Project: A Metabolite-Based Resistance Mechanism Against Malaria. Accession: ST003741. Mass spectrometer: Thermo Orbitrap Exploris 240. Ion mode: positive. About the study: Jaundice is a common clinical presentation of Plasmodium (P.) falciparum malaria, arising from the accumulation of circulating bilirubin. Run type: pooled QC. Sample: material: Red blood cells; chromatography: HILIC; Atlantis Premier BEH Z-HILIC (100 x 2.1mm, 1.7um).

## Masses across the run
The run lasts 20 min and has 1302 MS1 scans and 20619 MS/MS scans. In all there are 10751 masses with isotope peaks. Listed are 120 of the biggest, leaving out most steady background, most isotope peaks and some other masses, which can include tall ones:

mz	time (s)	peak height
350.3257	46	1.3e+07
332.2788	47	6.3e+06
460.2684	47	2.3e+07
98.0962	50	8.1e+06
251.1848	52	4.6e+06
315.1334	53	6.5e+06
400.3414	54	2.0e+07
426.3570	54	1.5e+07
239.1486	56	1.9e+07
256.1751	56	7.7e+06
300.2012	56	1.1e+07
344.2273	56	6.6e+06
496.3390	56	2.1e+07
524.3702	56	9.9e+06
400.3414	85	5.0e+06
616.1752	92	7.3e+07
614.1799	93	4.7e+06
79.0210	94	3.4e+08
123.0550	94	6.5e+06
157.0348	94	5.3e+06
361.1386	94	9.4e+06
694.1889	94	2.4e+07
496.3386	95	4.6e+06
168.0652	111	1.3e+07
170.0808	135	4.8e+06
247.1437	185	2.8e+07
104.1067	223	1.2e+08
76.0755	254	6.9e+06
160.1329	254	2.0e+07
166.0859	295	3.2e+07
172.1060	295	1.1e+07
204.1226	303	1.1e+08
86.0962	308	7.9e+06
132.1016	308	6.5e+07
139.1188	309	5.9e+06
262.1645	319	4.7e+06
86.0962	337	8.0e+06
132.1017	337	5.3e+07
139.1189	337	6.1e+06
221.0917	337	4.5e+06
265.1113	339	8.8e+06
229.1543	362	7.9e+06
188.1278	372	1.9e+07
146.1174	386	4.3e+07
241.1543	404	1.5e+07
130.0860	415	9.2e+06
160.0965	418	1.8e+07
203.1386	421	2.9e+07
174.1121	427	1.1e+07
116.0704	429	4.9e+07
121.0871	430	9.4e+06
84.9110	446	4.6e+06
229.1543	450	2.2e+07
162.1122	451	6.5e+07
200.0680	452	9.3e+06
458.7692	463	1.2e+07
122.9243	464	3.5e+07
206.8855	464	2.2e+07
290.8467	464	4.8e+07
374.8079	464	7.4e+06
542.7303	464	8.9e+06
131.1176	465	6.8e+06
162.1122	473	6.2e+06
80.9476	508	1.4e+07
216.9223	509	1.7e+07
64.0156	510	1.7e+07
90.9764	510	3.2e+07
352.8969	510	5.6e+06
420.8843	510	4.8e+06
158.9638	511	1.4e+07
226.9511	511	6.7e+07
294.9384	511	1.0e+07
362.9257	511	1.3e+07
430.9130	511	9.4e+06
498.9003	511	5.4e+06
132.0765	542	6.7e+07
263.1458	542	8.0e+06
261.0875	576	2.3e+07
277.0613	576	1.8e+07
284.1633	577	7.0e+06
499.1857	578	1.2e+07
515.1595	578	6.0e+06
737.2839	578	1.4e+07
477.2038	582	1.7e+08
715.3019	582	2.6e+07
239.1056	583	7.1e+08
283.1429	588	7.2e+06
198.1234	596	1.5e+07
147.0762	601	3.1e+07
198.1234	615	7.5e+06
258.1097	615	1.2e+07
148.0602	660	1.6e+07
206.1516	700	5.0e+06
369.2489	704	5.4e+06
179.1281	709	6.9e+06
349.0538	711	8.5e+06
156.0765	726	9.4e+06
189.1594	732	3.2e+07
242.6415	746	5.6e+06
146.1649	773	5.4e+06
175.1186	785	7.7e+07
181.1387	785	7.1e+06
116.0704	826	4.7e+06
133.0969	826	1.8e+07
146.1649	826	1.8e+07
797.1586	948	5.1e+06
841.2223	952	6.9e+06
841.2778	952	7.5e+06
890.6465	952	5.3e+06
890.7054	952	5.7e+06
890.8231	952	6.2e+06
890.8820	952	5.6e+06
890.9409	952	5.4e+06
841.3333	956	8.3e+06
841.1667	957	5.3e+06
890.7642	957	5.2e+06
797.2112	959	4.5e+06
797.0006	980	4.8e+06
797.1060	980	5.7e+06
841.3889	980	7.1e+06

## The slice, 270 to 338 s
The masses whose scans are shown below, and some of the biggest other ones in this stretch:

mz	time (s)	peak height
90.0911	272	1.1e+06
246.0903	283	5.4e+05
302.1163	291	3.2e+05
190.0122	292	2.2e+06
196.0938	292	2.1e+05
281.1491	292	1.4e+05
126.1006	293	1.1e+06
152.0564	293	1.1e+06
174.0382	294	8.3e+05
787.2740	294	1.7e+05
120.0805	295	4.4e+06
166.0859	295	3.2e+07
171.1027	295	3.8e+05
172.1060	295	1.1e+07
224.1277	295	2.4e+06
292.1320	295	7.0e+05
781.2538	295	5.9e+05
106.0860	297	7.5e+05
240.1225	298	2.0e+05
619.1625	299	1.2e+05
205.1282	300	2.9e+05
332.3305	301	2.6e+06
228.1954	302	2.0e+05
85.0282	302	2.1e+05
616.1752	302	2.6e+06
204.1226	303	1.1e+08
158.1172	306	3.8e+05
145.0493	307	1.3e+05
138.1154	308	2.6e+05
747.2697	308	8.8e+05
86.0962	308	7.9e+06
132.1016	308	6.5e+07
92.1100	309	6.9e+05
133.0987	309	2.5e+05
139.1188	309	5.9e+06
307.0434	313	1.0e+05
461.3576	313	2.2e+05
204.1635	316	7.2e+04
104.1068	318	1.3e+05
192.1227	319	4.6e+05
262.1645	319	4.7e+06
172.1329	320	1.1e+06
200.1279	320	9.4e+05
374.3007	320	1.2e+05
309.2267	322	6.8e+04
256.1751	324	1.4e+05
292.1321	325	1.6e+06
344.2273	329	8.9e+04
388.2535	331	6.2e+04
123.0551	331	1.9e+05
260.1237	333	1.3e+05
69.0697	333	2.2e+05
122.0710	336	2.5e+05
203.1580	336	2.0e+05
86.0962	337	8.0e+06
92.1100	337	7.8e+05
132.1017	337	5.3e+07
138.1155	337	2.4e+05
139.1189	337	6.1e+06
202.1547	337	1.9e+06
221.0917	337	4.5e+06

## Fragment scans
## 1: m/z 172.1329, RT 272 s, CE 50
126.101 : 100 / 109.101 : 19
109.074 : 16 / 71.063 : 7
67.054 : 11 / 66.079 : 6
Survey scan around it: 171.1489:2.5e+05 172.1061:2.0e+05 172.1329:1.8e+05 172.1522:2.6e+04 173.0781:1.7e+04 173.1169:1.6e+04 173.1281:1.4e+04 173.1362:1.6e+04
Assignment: Composition C9H18NO2+; not identified further. A better scan would help confirm this. Much of the strong signal is not assigned to this ion. The spectrum may be mixed.

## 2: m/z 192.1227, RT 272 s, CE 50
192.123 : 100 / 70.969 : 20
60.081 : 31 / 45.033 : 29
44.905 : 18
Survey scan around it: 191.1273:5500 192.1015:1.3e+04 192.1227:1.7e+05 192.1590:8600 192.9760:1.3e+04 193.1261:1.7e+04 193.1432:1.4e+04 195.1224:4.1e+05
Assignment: Losses from the precursor: C5H8O4 to 60.081. C8H18NO4+; most likely C8H17NO4 as [M+H]+. No structure assigned.

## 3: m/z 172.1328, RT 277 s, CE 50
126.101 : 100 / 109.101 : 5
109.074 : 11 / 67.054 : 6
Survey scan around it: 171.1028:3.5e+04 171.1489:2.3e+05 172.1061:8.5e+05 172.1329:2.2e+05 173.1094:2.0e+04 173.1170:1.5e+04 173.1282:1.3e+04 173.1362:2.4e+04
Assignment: Composition C9H18NO2+; not identified further. A better scan would help confirm this. Much of the strong signal is not assigned to this ion. The spectrum may be mixed.

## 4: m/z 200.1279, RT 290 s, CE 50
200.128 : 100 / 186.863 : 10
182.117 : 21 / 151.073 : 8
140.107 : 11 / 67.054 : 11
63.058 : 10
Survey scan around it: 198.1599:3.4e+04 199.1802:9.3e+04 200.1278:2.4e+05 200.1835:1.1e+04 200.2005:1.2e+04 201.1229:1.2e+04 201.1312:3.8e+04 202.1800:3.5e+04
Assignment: C10H18NO3+; most likely C10H17NO3 as [M+H]+. No structure assigned.

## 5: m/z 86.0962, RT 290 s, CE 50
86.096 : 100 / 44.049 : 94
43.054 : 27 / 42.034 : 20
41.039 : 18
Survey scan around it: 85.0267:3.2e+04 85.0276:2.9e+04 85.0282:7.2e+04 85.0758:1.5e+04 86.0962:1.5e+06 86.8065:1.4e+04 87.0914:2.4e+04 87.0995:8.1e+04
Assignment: Composition C5H12N+; not identified further. Possibly formed in the source.

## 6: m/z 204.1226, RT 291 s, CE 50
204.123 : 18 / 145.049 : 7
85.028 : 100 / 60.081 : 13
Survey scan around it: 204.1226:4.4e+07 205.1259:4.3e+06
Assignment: Composition C9H18NO4+; not identified further. Likely class: Carboxylic acids and derivatives.

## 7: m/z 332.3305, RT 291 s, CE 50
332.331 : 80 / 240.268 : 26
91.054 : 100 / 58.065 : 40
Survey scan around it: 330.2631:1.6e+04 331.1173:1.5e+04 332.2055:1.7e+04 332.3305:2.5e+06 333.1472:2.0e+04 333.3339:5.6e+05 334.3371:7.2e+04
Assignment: [M]+ of C23H42N: Benzyl-dimethyl-tetradecylammonium, CCCCCCCCCCCCCC[N+](C)(C)Cc1ccccc1, or an isomer much like it. Likely class: Benzene and substituted derivatives.

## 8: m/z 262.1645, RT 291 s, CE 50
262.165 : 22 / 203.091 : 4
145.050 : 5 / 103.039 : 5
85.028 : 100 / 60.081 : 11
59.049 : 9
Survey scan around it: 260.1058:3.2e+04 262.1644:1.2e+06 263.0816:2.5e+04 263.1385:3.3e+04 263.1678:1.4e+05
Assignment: Fragments are those of a acylcarnitine. Mass fits CAR 5:0;O, C12H23NO5, as [M+H]+.

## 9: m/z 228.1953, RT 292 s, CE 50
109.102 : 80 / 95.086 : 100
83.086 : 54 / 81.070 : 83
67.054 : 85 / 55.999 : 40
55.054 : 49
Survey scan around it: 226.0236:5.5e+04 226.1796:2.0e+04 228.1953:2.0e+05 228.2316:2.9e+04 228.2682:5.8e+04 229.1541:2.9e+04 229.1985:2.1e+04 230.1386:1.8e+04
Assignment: Composition C13H26NO2+; not identified further.

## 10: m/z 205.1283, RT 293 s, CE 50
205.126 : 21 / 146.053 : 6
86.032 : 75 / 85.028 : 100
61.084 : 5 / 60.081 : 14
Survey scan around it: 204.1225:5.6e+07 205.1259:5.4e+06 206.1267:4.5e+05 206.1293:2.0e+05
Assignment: Fragments with one fitting formula: 60.081 C3H10N+.

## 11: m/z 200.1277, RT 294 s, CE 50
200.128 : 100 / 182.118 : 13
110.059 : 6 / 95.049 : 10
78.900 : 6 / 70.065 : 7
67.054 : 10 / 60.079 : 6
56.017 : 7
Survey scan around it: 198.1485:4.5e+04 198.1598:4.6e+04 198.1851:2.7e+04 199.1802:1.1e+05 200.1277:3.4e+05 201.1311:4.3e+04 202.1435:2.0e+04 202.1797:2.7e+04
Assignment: Losses from the precursor: H2O to 182.118. Ion formula probably C10H18NO3+.
Candidates for C10H17NO3 [M+H]+, with the chance of each: 0.11 N,N-bis(2-hydroxyethyl)hexa-2,4-dienamide, CC=CC=CC(=O)N(CCO)CCO; 0.05 C[N+]1(C)C2CCC1C(C(=O)[O-])C(O)C2; 0.84 other

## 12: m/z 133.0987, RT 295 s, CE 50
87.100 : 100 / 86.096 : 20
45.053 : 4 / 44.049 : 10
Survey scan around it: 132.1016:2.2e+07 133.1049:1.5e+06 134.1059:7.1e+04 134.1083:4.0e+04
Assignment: Fragments with one fitting formula: 86.096 C5H12N+, 44.049 C2H6N+. Commonly read as 86.096 (leucine or isoleucine immonium), though other structures fit. The spectrum may be mixed.

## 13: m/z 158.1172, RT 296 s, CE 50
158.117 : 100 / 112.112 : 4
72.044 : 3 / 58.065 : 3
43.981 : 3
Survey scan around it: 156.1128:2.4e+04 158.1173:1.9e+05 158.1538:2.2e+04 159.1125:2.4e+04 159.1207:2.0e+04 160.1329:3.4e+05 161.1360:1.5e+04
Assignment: Losses from the precursor: CH2O2 to 112.112. C8H16NO2+; most likely C8H15NO2 as [M+H]+. No structure assigned.

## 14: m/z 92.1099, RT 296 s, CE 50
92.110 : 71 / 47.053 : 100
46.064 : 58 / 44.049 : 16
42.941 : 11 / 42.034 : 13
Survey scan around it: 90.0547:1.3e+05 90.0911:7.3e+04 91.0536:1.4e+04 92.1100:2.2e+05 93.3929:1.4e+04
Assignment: Losses from the precursor: C2H7N to 47.053.

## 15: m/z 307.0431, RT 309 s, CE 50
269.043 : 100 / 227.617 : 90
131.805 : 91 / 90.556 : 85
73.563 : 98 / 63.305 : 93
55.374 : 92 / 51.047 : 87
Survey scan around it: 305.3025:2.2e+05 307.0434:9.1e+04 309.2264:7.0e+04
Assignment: Ion formula probably C10H12KN4O5+. Another ion of the same compound would help confirm this. Much of the strong signal is not assigned to this ion.

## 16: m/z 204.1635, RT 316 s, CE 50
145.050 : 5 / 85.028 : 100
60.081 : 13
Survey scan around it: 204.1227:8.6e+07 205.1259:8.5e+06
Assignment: Unknown. The spectrum may be mixed.

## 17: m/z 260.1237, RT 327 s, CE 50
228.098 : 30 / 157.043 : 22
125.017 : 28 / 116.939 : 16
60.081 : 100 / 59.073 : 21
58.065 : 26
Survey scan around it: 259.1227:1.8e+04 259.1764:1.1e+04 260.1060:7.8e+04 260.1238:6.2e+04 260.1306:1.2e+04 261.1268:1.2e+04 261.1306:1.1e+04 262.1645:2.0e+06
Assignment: Losses from the precursor: CH4O to 228.098. Fragments with one fitting formula: 60.081 C3H10N+, 58.065 C3H8N+. Candidate ion formulas, none certain: C10H18N3O5+ 0.70. If right, neutral C10H17N3O5, [M+H]+. The spectrum may be mixed.

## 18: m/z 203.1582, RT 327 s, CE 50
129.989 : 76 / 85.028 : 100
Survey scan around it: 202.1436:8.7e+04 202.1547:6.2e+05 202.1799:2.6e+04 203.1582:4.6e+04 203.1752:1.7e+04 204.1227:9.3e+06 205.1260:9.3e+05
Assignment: Ion formula probably C9H20N3O2+. The selected precursor is its M+1 isotope peak.

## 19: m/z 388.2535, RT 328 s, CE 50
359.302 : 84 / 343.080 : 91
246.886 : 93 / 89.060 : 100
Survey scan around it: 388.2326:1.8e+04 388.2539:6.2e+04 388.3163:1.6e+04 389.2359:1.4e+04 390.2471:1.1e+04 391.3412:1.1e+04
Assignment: [M+NH4]+ of C16H34O9, probably Octaethylene glycol, OCCOCCOCCOCCOCCOCCOCCOCCO. Much of the strong signal is not assigned to this ion.

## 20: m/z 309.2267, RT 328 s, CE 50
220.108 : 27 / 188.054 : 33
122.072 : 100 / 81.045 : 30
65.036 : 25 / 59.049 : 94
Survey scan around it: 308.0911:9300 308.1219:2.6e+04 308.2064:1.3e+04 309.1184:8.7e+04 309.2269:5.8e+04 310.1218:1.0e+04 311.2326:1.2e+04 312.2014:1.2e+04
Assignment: Ion formula probably C15H33O6+. A better scan would help confirm this. The spectrum may be mixed.
Candidates for C15H32O6 [M+H]+, with the chance of each: 0.22 PPG (5), CC(O)COC(C)COC(C)COC(C)COC(C)CO; 0.09 1,2,3-Tris((1-ethoxy)ethoxy)propane, CCOC(C)OCC(COC(C)OCC)OC(C)OCC; 0.69 other

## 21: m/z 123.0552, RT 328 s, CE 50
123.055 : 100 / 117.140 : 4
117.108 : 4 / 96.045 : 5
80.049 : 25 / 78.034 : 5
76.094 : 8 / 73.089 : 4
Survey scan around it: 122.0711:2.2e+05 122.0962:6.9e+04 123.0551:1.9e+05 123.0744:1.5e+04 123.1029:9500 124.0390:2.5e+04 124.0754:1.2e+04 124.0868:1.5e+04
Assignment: Losses from the precursor: HCN to 96.045, HNCO to 80.049, CH3NO to 78.034. [M+H]+ of C6H6N2O; a weak lead is Nicotinamide, NC(=O)c1cccnc1 or something close to it. Likely class: Pyridines and derivatives.
Candidates for C6H6N2O [M+H]+, with the chance of each: 0.44 Nicotinamide, NC(=O)c1cccnc1; 0.56 other

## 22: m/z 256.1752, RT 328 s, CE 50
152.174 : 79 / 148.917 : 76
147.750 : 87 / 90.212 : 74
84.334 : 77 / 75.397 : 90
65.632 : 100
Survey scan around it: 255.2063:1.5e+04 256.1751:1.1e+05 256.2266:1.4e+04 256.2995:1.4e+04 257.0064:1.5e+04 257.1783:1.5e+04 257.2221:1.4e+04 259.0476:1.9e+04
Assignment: Ion formula probably C10H26NO6+. Another ion of the same compound would help confirm this. Much of the strong signal is not assigned to this ion.

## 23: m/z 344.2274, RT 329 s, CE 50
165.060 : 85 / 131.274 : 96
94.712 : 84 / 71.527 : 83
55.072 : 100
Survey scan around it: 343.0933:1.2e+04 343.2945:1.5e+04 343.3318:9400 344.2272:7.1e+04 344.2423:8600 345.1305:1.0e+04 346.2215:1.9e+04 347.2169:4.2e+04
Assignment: Ion formula probably C14H34NO8+. A better scan would help confirm this. Much of the strong signal is not assigned to this ion.

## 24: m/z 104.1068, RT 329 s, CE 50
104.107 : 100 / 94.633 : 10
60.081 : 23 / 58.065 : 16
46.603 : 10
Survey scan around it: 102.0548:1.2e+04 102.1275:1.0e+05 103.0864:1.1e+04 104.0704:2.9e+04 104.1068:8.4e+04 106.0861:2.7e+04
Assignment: Losses from the precursor: C2H6O to 58.065. Choline, C[N+](C)(C)CCO; C5H14NO, [M]+. No standard was run. Likely class: Organonitrogen compounds.
Candidates for C5H14NO [M]+, with the chance of each: 0.93 Choline, C[N+](C)(C)CCO; 0.07 other

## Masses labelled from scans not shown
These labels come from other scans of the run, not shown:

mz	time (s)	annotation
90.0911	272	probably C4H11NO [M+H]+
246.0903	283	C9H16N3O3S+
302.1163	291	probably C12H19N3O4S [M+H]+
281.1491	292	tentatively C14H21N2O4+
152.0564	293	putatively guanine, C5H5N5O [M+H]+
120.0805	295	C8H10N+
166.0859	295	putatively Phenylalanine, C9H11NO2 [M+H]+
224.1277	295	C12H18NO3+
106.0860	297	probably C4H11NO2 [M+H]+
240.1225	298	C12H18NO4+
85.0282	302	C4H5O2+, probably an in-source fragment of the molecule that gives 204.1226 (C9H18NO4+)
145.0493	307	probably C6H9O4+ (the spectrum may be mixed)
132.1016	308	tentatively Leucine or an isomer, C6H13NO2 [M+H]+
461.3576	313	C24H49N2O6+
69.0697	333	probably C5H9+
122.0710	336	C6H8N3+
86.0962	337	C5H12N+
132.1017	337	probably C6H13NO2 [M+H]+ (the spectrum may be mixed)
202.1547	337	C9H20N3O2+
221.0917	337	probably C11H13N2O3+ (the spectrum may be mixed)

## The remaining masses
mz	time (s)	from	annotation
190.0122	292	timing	probably [M+K]+ of the molecule that gives 152.0564 (putatively guanine)
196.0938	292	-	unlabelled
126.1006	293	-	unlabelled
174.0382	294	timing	probably [M+Na]+ of the molecule that gives 152.0564 (putatively guanine)
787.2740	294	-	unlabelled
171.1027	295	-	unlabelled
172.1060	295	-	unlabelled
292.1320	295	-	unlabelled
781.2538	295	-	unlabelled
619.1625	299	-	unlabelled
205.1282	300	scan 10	unlabelled
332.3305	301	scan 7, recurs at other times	Benzyl-dimethyl-tetradecylammonium or an isomer, C23H42N [M]+, usually a lab contaminant (perhaps background, or a peak's tail)
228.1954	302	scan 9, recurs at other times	C13H26NO2+ (perhaps background, or a peak's tail)
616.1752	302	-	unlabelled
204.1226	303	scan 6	C9H18NO4+
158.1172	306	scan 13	probably C8H15NO2 [M+H]+
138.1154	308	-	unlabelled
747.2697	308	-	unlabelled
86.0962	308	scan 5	C5H12N+
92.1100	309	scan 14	unlabelled
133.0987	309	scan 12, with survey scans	probably an isotope peak of 132.1016
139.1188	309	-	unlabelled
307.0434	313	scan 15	tentatively C10H12KN4O5+ (the spectrum may be mixed)
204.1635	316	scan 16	unlabelled
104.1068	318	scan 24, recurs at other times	Choline, C5H14NO [M]+ (perhaps background, or a peak's tail)
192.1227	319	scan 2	probably C8H17NO4 [M+H]+
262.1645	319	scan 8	CAR 5:0;O, C12H23NO5 [M+H]+
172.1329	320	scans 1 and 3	probably C9H18NO2+ (the spectrum may be mixed)
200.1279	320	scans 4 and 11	probably C10H17NO3 [M+H]+
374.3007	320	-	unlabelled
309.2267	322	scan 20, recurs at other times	tentatively C15H33O6+ (the spectrum may be mixed) (perhaps background, or a peak's tail)
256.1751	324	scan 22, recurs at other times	tentatively C10H26NO6+ (the spectrum may be mixed) (perhaps background, or a peak's tail)
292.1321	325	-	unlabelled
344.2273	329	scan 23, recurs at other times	tentatively C14H34NO8+ (the spectrum may be mixed) (perhaps background, or a peak's tail)
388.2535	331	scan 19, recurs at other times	likely Octaethylene glycol, C16H34O9 [M+NH4]+ (the spectrum may be mixed), usually a lab contaminant (perhaps background, or a peak's tail)
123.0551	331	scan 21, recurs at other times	tentatively Nicotinamide or an isomer, C6H6N2O [M+H]+ (perhaps background, or a peak's tail)
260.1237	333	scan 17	unlabelled
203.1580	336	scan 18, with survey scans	probably an isotope peak of 202.1547
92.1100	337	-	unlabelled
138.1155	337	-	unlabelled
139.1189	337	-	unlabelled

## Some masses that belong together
- At 293 s, 3 masses probably come from one molecule, putatively guanine (C5H5N5O): 152.0564 [M+H]+, 174.0382 [M+Na]+ and 190.0122 [M+K]+.